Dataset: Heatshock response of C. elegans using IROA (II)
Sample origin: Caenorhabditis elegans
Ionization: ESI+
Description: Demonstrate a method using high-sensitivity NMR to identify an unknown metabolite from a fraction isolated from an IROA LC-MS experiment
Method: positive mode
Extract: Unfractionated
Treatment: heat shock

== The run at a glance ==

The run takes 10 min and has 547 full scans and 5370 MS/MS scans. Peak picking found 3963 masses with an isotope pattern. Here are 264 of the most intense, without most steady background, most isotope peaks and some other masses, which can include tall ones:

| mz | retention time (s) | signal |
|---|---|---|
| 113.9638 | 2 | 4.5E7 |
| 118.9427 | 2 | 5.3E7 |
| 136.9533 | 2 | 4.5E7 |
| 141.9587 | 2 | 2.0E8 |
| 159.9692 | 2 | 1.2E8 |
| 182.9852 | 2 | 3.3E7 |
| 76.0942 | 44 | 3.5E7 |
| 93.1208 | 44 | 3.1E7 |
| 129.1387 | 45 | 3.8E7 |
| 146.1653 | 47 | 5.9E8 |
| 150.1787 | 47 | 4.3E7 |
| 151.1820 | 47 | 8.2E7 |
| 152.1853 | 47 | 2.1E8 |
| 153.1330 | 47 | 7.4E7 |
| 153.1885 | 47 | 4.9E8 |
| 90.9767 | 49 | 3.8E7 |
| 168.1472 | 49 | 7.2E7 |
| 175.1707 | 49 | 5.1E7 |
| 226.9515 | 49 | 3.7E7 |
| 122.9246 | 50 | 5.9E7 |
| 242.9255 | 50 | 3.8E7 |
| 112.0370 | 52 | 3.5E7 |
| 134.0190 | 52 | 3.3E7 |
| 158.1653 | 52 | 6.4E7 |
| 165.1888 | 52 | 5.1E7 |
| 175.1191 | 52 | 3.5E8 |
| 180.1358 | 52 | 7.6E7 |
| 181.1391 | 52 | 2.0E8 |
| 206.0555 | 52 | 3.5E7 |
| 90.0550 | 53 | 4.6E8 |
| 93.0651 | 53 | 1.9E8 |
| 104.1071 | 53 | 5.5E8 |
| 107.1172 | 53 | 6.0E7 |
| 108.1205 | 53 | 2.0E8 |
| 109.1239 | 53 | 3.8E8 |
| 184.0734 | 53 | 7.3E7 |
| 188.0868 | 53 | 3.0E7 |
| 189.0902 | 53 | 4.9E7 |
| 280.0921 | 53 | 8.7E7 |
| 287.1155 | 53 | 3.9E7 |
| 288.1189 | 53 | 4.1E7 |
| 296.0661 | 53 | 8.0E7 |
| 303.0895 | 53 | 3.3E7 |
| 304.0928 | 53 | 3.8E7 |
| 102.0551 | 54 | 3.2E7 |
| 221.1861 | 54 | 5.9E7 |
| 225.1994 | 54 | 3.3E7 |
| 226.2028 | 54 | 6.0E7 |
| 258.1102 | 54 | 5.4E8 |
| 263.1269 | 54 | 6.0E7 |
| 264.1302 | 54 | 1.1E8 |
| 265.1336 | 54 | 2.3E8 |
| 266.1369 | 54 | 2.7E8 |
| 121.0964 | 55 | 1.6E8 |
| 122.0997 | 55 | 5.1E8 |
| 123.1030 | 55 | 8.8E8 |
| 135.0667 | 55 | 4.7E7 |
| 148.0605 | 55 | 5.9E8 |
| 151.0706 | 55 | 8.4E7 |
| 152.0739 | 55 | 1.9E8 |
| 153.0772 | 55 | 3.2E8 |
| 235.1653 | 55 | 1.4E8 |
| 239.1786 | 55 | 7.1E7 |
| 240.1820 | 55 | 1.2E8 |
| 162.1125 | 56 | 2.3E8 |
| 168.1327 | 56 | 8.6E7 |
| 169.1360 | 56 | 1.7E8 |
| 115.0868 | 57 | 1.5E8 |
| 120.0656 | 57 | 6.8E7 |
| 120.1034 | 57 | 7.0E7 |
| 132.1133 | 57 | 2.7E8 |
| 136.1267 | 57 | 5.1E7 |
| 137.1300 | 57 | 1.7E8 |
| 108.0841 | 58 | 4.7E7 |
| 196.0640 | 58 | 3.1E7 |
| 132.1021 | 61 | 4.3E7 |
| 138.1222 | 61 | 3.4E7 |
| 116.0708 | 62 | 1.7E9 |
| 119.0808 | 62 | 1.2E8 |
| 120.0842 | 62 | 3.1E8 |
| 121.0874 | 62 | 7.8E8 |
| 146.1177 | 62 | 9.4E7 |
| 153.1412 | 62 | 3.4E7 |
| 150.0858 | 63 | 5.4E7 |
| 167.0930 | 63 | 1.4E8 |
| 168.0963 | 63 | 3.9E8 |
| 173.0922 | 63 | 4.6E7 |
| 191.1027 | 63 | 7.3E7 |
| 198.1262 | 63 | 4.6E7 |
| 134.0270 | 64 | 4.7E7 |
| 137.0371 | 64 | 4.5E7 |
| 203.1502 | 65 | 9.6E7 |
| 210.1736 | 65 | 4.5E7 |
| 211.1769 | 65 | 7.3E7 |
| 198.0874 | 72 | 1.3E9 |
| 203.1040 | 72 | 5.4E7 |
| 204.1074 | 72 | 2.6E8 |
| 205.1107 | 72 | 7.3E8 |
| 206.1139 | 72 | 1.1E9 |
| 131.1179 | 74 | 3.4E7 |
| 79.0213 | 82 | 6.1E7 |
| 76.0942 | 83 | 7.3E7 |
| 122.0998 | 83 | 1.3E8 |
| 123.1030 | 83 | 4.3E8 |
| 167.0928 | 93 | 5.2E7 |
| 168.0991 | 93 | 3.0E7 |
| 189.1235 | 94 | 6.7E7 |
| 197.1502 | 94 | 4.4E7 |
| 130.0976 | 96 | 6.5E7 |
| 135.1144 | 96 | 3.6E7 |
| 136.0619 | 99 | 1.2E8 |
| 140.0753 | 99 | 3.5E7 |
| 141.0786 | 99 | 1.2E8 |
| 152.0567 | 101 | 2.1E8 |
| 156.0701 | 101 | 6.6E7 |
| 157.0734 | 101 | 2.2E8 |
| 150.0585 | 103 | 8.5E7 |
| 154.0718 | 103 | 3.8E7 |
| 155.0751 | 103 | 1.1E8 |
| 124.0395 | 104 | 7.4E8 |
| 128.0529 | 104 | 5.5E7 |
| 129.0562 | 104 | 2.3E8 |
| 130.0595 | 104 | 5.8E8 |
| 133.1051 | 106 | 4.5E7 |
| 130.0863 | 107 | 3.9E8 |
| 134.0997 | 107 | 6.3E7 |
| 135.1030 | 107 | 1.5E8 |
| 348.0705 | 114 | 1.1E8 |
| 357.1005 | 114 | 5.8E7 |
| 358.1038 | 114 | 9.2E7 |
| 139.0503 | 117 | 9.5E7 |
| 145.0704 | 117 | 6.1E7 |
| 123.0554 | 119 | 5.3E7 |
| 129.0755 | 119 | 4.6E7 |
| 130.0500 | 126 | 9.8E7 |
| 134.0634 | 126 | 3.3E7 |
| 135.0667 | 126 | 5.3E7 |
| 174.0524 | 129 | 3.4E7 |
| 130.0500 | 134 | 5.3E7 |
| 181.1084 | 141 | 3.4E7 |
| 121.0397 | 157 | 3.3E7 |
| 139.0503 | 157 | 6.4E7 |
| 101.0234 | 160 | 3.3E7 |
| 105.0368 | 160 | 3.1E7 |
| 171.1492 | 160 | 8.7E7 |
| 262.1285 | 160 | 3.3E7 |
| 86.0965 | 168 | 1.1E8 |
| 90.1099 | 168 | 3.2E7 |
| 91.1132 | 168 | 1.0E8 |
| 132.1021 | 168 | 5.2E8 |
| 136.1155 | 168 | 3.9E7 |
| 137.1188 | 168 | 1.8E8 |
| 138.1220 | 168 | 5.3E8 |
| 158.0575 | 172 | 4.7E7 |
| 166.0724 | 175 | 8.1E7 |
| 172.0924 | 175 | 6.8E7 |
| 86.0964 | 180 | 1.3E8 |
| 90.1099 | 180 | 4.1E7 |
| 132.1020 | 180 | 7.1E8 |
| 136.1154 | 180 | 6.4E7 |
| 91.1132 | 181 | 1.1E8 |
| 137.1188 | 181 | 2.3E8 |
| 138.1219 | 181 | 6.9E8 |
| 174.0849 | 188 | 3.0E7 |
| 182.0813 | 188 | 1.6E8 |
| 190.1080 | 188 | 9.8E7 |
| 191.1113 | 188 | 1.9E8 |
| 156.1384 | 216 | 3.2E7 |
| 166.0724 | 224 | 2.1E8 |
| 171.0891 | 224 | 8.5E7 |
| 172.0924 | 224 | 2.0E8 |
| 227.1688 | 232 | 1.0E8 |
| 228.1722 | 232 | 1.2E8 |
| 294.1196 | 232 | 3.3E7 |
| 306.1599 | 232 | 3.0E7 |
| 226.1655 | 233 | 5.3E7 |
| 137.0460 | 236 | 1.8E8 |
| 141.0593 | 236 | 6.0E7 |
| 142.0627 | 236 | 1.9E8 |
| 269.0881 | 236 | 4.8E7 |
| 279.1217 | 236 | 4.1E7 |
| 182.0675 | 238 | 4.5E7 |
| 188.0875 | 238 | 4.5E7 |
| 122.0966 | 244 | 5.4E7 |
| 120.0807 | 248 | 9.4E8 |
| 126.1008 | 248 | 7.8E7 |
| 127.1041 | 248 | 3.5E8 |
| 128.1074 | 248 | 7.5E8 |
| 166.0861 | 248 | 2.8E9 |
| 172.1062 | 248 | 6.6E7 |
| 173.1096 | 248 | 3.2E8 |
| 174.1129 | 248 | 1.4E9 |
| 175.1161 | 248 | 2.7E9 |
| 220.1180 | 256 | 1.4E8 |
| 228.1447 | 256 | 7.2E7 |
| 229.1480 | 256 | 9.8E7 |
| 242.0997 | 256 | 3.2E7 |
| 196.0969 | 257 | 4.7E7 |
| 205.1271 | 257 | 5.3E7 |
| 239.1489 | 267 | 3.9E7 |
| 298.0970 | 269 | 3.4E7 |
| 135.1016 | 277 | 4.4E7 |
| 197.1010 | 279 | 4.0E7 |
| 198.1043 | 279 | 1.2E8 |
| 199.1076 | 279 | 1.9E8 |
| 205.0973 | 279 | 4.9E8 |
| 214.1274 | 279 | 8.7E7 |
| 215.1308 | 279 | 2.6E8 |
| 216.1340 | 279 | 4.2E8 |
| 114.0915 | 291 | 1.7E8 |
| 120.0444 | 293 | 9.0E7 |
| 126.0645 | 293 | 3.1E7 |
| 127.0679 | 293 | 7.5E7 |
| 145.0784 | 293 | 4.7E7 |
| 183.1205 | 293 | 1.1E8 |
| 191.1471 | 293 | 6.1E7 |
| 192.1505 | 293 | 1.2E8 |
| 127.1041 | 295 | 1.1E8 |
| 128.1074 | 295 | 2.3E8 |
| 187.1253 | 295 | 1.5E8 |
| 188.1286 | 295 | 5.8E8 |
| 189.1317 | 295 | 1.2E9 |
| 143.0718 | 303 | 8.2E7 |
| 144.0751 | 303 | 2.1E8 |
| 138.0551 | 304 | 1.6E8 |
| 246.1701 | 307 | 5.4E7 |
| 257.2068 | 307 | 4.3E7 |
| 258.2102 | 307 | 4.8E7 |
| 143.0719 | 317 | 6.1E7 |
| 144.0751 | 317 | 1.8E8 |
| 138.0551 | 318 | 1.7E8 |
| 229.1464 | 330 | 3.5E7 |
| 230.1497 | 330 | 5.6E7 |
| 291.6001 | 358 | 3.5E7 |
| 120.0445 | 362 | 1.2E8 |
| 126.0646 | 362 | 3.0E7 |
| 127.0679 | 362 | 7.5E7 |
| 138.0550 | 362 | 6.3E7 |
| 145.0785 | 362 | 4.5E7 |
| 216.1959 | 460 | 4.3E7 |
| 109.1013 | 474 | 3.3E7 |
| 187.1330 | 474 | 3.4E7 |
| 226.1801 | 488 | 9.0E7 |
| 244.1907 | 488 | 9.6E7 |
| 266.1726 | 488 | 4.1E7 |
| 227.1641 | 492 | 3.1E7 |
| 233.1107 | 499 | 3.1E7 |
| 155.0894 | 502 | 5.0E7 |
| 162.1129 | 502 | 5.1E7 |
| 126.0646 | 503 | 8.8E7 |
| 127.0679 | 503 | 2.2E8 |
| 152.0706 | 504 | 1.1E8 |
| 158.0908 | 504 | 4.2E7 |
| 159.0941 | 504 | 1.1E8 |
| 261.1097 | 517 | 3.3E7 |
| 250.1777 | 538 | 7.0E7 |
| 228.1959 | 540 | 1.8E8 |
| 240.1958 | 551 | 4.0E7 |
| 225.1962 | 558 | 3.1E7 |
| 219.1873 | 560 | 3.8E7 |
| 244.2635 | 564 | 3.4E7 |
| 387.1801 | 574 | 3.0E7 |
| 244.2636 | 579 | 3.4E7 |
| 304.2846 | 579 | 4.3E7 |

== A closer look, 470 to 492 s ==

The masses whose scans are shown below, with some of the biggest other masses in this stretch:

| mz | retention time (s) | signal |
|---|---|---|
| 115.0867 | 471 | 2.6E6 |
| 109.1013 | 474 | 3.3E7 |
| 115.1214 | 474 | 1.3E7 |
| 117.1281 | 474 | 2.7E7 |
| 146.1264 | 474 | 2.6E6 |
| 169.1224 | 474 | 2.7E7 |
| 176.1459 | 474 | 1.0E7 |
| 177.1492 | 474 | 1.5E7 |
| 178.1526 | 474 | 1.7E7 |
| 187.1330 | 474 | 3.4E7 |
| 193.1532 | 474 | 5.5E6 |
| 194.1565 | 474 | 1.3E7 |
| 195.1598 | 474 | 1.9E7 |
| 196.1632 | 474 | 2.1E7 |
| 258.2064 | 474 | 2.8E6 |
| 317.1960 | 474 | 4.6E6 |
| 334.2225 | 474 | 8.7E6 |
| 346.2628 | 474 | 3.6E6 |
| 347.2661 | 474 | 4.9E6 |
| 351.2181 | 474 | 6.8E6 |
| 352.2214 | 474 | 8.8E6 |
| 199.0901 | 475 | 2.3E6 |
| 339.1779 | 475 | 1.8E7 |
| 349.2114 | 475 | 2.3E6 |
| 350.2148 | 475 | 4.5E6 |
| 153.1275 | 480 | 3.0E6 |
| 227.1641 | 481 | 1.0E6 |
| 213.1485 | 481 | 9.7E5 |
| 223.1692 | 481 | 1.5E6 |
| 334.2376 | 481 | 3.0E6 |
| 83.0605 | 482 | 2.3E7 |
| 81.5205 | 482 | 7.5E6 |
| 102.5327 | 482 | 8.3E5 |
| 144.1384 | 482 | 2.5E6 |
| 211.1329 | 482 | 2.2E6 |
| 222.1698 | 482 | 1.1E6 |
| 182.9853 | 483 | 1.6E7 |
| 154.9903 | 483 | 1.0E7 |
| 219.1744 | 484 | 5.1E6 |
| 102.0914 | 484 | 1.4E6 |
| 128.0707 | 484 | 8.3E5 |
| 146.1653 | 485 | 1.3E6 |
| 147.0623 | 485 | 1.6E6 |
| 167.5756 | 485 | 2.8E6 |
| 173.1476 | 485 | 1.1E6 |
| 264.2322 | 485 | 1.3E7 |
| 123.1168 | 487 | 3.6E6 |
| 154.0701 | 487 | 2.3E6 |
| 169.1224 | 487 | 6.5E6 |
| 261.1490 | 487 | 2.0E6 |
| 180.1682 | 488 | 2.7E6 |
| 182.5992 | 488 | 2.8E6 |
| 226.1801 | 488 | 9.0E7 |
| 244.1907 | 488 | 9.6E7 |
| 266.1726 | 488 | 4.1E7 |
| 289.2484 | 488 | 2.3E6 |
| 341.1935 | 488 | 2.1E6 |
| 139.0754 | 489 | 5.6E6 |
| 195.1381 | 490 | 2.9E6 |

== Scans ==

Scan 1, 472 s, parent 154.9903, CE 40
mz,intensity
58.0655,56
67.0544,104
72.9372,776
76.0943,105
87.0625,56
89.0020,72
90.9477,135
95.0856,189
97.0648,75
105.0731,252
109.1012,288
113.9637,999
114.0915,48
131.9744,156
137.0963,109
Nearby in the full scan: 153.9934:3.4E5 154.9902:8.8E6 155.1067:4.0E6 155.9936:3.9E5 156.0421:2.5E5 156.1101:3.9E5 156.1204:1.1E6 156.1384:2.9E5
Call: Reads as iron adduct ion (FeC4H7N2O+). Estimated probability 0.96.

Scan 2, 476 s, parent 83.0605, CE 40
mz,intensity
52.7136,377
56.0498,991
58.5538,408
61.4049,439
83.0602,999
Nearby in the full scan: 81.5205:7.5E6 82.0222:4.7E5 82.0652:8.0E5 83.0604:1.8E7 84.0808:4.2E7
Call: Composition C4H7N2+; not identified further. This scan alone may not settle the call.

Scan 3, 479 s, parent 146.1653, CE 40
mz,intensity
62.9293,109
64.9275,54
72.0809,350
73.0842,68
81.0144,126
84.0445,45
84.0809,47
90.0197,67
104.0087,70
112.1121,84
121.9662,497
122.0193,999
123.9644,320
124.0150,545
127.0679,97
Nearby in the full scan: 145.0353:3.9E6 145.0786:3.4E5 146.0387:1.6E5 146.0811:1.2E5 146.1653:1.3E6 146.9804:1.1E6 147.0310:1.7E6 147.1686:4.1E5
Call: Small ions: 72.0809 C4H10N+.

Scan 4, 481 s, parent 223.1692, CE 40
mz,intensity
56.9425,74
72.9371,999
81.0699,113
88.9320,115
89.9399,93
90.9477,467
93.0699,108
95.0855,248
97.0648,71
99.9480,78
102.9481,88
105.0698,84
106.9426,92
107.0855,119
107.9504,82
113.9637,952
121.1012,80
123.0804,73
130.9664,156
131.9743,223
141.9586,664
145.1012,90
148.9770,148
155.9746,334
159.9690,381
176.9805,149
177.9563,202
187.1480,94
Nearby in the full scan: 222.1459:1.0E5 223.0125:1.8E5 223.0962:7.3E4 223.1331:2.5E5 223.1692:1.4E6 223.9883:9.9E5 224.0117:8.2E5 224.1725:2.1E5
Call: Tentative composition C14H23O2+. The call may need more than this one scan. Some main peaks are unassigned, so the spectrum may be mixed.

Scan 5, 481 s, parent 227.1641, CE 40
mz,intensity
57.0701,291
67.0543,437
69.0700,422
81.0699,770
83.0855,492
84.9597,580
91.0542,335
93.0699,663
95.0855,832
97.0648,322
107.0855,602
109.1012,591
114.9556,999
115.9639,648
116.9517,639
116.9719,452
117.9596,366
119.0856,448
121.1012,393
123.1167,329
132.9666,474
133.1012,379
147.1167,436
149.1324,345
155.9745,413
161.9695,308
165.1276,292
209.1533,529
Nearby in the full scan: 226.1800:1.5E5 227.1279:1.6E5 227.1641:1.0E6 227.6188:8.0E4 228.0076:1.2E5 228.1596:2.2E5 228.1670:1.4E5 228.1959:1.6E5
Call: Composition C13H23O3+; not identified further. Estimated probability 0.98.
Assigned peaks: m/z 57.0701 C4H9+; m/z 67.0543 C5H7+; m/z 69.0700 C5H9+; m/z 81.0699 C6H9+; m/z 83.0855 C6H11+; m/z 91.0542 C7H7+; m/z 93.0699 C7H9+; m/z 95.0855 C7H11+; m/z 97.0648 C6H9O+; m/z 107.0855 C8H11+; m/z 109.1012 C8H13+; m/z 119.0856 C9H11+; m/z 121.1012 C9H13+; m/z 123.1167 C9H15+; m/z 133.1012 C10H13+; m/z 147.1167 C11H15+; m/z 149.1324 C11H17+ (loss of C2H6O3); m/z 165.1276 C11H17O+ (loss of C2H6O2); m/z 209.1533 C13H21O2+ (loss of H2O)

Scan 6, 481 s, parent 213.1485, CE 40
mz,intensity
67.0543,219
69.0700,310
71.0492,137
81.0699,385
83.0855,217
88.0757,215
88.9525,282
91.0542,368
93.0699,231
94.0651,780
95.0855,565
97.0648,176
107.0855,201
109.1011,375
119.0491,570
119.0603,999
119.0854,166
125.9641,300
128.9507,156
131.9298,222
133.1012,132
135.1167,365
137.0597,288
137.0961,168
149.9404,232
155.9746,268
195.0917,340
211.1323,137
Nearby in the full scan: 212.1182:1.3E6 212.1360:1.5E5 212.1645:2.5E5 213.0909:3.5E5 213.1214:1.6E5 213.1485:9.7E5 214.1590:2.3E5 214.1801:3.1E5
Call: Composition C12H21O3+; not identified further.

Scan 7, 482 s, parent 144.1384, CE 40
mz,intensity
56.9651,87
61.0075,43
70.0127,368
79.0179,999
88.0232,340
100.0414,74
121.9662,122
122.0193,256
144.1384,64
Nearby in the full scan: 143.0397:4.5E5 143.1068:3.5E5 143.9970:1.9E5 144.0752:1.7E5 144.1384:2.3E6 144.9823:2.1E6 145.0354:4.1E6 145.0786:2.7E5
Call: Tentative composition C8H18NO+. Some main peaks are unassigned, so the spectrum may be mixed.

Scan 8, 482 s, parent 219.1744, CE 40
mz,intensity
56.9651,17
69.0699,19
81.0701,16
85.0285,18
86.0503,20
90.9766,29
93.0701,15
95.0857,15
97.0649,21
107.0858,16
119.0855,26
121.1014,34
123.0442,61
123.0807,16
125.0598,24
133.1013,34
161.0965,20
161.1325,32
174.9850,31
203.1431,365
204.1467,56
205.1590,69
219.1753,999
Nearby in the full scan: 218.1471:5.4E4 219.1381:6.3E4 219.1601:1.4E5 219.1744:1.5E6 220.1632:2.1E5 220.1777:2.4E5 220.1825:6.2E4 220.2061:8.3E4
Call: Composition C15H23O+; not identified further. Estimated probability 0.99.
Assigned peaks: m/z 69.0699 C5H9+; m/z 81.0701 C6H9+; m/z 93.0701 C7H9+; m/z 95.0857 C7H11+; m/z 97.0649 C6H9O+; m/z 107.0858 C8H11+; m/z 119.0855 C9H11+; m/z 121.1014 C9H13+ (loss of C6H10O); m/z 123.0807 C8H11O+ (loss of C7H12); m/z 133.1013 C10H13+ (loss of C5H10O); m/z 161.0965 C11H13O+ (loss of C4H10); m/z 161.1325 C12H17+ (loss of C3H6O); m/z 203.1431 C14H19O+ (loss of CH4); m/z 205.1590 C14H21O+ (loss of CH2); m/z 219.1753 C15H23O+ (precursor)

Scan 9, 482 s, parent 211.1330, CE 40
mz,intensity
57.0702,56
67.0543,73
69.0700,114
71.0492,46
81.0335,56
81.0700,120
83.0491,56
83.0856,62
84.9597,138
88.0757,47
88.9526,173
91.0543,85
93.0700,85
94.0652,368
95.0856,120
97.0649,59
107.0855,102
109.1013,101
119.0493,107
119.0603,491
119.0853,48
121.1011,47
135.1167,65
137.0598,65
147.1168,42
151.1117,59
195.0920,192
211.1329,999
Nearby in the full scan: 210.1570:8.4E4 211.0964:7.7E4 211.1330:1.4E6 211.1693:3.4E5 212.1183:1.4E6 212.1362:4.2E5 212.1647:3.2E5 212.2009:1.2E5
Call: Ion C12H19O3+, likely [M+H]+ of C12H18O3; structure open.

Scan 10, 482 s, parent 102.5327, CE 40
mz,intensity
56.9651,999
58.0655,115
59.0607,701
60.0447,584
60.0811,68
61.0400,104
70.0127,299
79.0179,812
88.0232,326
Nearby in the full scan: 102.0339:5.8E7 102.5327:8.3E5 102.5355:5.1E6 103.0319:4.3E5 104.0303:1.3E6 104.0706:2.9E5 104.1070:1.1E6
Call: Unassigned. The spectrum may be mixed.

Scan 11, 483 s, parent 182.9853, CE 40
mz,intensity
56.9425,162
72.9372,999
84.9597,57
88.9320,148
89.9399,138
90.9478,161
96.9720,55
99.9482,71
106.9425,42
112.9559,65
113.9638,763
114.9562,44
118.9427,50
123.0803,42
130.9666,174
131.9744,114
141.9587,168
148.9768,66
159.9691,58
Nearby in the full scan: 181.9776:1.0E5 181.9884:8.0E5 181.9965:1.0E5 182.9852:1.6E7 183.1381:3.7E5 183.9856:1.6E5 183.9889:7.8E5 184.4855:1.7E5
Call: Reads as inorganic or metal-containing ion. Estimated probability 0.80.

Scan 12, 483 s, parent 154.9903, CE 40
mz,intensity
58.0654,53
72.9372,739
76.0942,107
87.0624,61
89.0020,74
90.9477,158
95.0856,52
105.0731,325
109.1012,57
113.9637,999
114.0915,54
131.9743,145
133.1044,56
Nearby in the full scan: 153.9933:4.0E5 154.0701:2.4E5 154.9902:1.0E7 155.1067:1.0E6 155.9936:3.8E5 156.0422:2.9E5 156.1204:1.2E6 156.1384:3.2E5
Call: Reads as inorganic or metal-containing ion. Estimated probability 0.80.

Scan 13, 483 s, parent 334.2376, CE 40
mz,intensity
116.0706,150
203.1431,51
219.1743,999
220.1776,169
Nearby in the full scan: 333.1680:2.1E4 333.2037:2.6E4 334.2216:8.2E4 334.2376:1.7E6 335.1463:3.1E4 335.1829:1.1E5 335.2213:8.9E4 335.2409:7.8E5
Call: Ion C20H32NO3+, likely [M+H]+ of C20H31NO3; structure open. Estimated probability 1.00. Class: Carboxylic acids and derivatives.
Assigned peaks: m/z 116.0706 C5H10NO2+; m/z 203.1431 C14H19O+; m/z 219.1743 C15H23O+
Structure candidates for C20H31NO3 [M+H]+, most likely first: CC(C)(C)c1cc(CN2CCCC2C(=O)O)cc(C(C)(C)C)c1O (in silico) (22%); something else (78%)

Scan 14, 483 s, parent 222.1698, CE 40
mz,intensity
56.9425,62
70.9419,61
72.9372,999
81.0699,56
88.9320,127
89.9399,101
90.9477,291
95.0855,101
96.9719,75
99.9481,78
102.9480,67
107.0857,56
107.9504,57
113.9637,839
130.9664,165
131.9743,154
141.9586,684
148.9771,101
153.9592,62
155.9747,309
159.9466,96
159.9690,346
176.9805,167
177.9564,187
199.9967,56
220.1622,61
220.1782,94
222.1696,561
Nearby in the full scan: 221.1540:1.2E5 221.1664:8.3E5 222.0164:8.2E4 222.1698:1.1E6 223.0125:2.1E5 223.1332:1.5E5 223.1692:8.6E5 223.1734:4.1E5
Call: Unassigned.

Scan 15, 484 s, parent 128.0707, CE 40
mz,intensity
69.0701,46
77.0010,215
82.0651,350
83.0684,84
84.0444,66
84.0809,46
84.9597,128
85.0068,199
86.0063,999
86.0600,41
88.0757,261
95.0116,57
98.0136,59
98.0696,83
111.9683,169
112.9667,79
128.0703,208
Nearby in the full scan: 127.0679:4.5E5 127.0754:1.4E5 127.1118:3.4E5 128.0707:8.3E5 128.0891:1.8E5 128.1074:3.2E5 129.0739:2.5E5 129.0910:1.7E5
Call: Mass differences fit CH2O2 to 82.0651. Small ions: 88.0757 C4H10NO+, 84.0444 C4H6NO+, 82.0651 C5H8N+.

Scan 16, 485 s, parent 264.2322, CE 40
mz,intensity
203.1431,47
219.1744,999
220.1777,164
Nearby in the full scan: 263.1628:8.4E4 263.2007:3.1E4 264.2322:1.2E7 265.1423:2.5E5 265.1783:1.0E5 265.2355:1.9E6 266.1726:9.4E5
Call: Composition C17H30NO+; not identified further. Estimated probability 1.00. Class: Benzene and substituted derivatives.
Assigned peaks: m/z 219.1744 C15H23O+ (loss of C2H7N)

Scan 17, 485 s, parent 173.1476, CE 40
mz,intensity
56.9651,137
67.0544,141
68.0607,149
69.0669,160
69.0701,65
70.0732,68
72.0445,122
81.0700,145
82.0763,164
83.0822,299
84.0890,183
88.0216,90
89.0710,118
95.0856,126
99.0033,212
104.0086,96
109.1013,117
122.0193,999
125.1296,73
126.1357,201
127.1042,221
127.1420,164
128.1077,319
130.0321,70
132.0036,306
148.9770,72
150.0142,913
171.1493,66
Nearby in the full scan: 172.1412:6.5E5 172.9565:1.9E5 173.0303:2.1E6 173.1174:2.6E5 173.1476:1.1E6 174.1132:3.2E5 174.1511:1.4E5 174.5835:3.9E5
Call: No confident match or formula. The spectrum may be mixed.

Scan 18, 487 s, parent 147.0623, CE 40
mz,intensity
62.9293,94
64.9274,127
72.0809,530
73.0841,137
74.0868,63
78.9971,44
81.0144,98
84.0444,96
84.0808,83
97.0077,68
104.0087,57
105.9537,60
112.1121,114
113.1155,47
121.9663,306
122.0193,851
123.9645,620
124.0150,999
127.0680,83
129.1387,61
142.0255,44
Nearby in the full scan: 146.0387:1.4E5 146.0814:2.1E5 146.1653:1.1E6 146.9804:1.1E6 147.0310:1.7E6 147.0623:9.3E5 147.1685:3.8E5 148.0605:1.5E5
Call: No annotation. The spectrum may be mixed.

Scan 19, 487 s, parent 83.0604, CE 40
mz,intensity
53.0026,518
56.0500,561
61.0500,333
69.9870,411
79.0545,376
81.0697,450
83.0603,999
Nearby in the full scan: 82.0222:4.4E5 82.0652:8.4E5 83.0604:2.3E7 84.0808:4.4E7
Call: Ion C4H7N2+, likely [M+H]+ of C4H6N2; structure open. Some main peaks are unassigned, so the spectrum may be mixed.

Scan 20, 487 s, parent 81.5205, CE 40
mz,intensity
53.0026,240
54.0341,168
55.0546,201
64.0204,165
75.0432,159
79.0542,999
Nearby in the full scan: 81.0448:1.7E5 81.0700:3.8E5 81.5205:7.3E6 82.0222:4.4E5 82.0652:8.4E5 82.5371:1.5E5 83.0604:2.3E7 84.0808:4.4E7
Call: Unassigned.

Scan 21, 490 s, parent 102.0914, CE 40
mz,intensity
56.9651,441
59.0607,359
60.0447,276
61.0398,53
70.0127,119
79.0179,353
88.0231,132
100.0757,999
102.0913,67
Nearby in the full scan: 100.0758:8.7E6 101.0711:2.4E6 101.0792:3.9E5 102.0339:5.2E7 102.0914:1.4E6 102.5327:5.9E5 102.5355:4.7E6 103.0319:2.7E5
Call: Composition C5H12NO+; not identified further. Some main peaks are unassigned, so the spectrum may be mixed. The spectrum may be mixed.

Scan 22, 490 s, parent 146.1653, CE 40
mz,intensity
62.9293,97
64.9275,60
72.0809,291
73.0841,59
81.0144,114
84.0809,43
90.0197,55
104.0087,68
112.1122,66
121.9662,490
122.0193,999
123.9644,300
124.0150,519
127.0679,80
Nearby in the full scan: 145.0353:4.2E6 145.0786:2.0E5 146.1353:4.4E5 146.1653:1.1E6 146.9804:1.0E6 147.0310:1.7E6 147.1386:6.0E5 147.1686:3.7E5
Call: Small ions: 72.0809 C4H10N+.

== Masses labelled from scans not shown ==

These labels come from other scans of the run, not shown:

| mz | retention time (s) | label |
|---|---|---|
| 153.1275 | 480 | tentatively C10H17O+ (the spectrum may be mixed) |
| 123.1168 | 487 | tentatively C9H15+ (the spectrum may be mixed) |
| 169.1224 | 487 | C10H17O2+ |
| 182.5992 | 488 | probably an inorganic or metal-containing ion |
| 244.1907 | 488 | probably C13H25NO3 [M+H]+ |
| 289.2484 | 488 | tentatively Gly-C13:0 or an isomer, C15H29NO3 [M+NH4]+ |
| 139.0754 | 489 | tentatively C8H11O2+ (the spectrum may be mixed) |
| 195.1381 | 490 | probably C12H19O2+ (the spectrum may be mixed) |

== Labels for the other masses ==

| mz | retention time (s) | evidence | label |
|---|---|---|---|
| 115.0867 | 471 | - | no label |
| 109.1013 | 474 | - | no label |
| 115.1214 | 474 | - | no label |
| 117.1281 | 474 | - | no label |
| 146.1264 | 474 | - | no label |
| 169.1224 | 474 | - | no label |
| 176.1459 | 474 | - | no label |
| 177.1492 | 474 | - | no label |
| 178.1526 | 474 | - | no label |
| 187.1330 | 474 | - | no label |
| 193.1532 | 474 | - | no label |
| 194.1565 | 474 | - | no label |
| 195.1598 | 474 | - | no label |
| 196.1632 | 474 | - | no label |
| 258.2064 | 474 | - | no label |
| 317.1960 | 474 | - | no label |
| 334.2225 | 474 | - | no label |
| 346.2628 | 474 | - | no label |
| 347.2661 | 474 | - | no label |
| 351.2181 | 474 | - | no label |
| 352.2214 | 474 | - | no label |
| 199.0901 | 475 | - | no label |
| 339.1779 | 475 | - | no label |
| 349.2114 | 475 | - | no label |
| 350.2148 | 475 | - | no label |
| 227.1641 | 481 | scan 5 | C13H23O3+ |
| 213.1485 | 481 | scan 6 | probably C12H21O3+ |
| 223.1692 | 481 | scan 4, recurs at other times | tentatively C14H23O2+ (the spectrum may be mixed) (perhaps background, or a peak's tail) |
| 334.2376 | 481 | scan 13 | probably C20H31NO3 [M+H]+ |
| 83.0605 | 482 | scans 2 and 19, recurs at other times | probably C4H6N2 [M+H]+ (the spectrum may be mixed) (perhaps background, or a peak's tail) |
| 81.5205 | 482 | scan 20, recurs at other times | no label (perhaps background, or a peak's tail) |
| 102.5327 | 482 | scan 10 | no label |
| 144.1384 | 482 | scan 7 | tentatively C8H18NO+ (the spectrum may be mixed) |
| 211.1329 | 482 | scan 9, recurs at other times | probably C12H18O3 [M+H]+ (perhaps background, or a peak's tail) |
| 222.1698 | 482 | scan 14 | no label |
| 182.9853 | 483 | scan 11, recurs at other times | probably an inorganic or metal-containing ion (perhaps background, or a peak's tail) |
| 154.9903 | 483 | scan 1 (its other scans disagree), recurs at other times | probably an iron adduct ion (perhaps background, or a peak's tail) |
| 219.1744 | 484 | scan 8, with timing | C15H23O+, probably an in-source fragment of the molecule that gives 264.2322 (C17H30NO+) |
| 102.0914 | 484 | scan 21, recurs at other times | probably C5H12NO+ (the spectrum may be mixed) (perhaps background, or a peak's tail) |
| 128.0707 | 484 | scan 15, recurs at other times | no label (perhaps background, or a peak's tail) |
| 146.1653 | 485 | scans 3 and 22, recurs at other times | no label (perhaps background, or a peak's tail) |
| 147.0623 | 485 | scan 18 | no label |
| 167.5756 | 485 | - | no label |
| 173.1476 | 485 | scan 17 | no label |
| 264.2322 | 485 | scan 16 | C17H30NO+ |
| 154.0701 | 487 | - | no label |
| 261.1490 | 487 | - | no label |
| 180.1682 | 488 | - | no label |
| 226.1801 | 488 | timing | probably [M+H-H2O]+ of the molecule that gives 244.1907 (C13H25NO3) |
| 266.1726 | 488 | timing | probably [M+Na]+ of the molecule that gives 244.1907 (C13H25NO3) |
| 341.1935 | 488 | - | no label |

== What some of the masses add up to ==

- At 488 s, 3 masses probably come from one molecule, C13H25NO3: 244.1907 [M+H]+, 266.1726 [M+Na]+ and 226.1801 [M+H-H2O]+.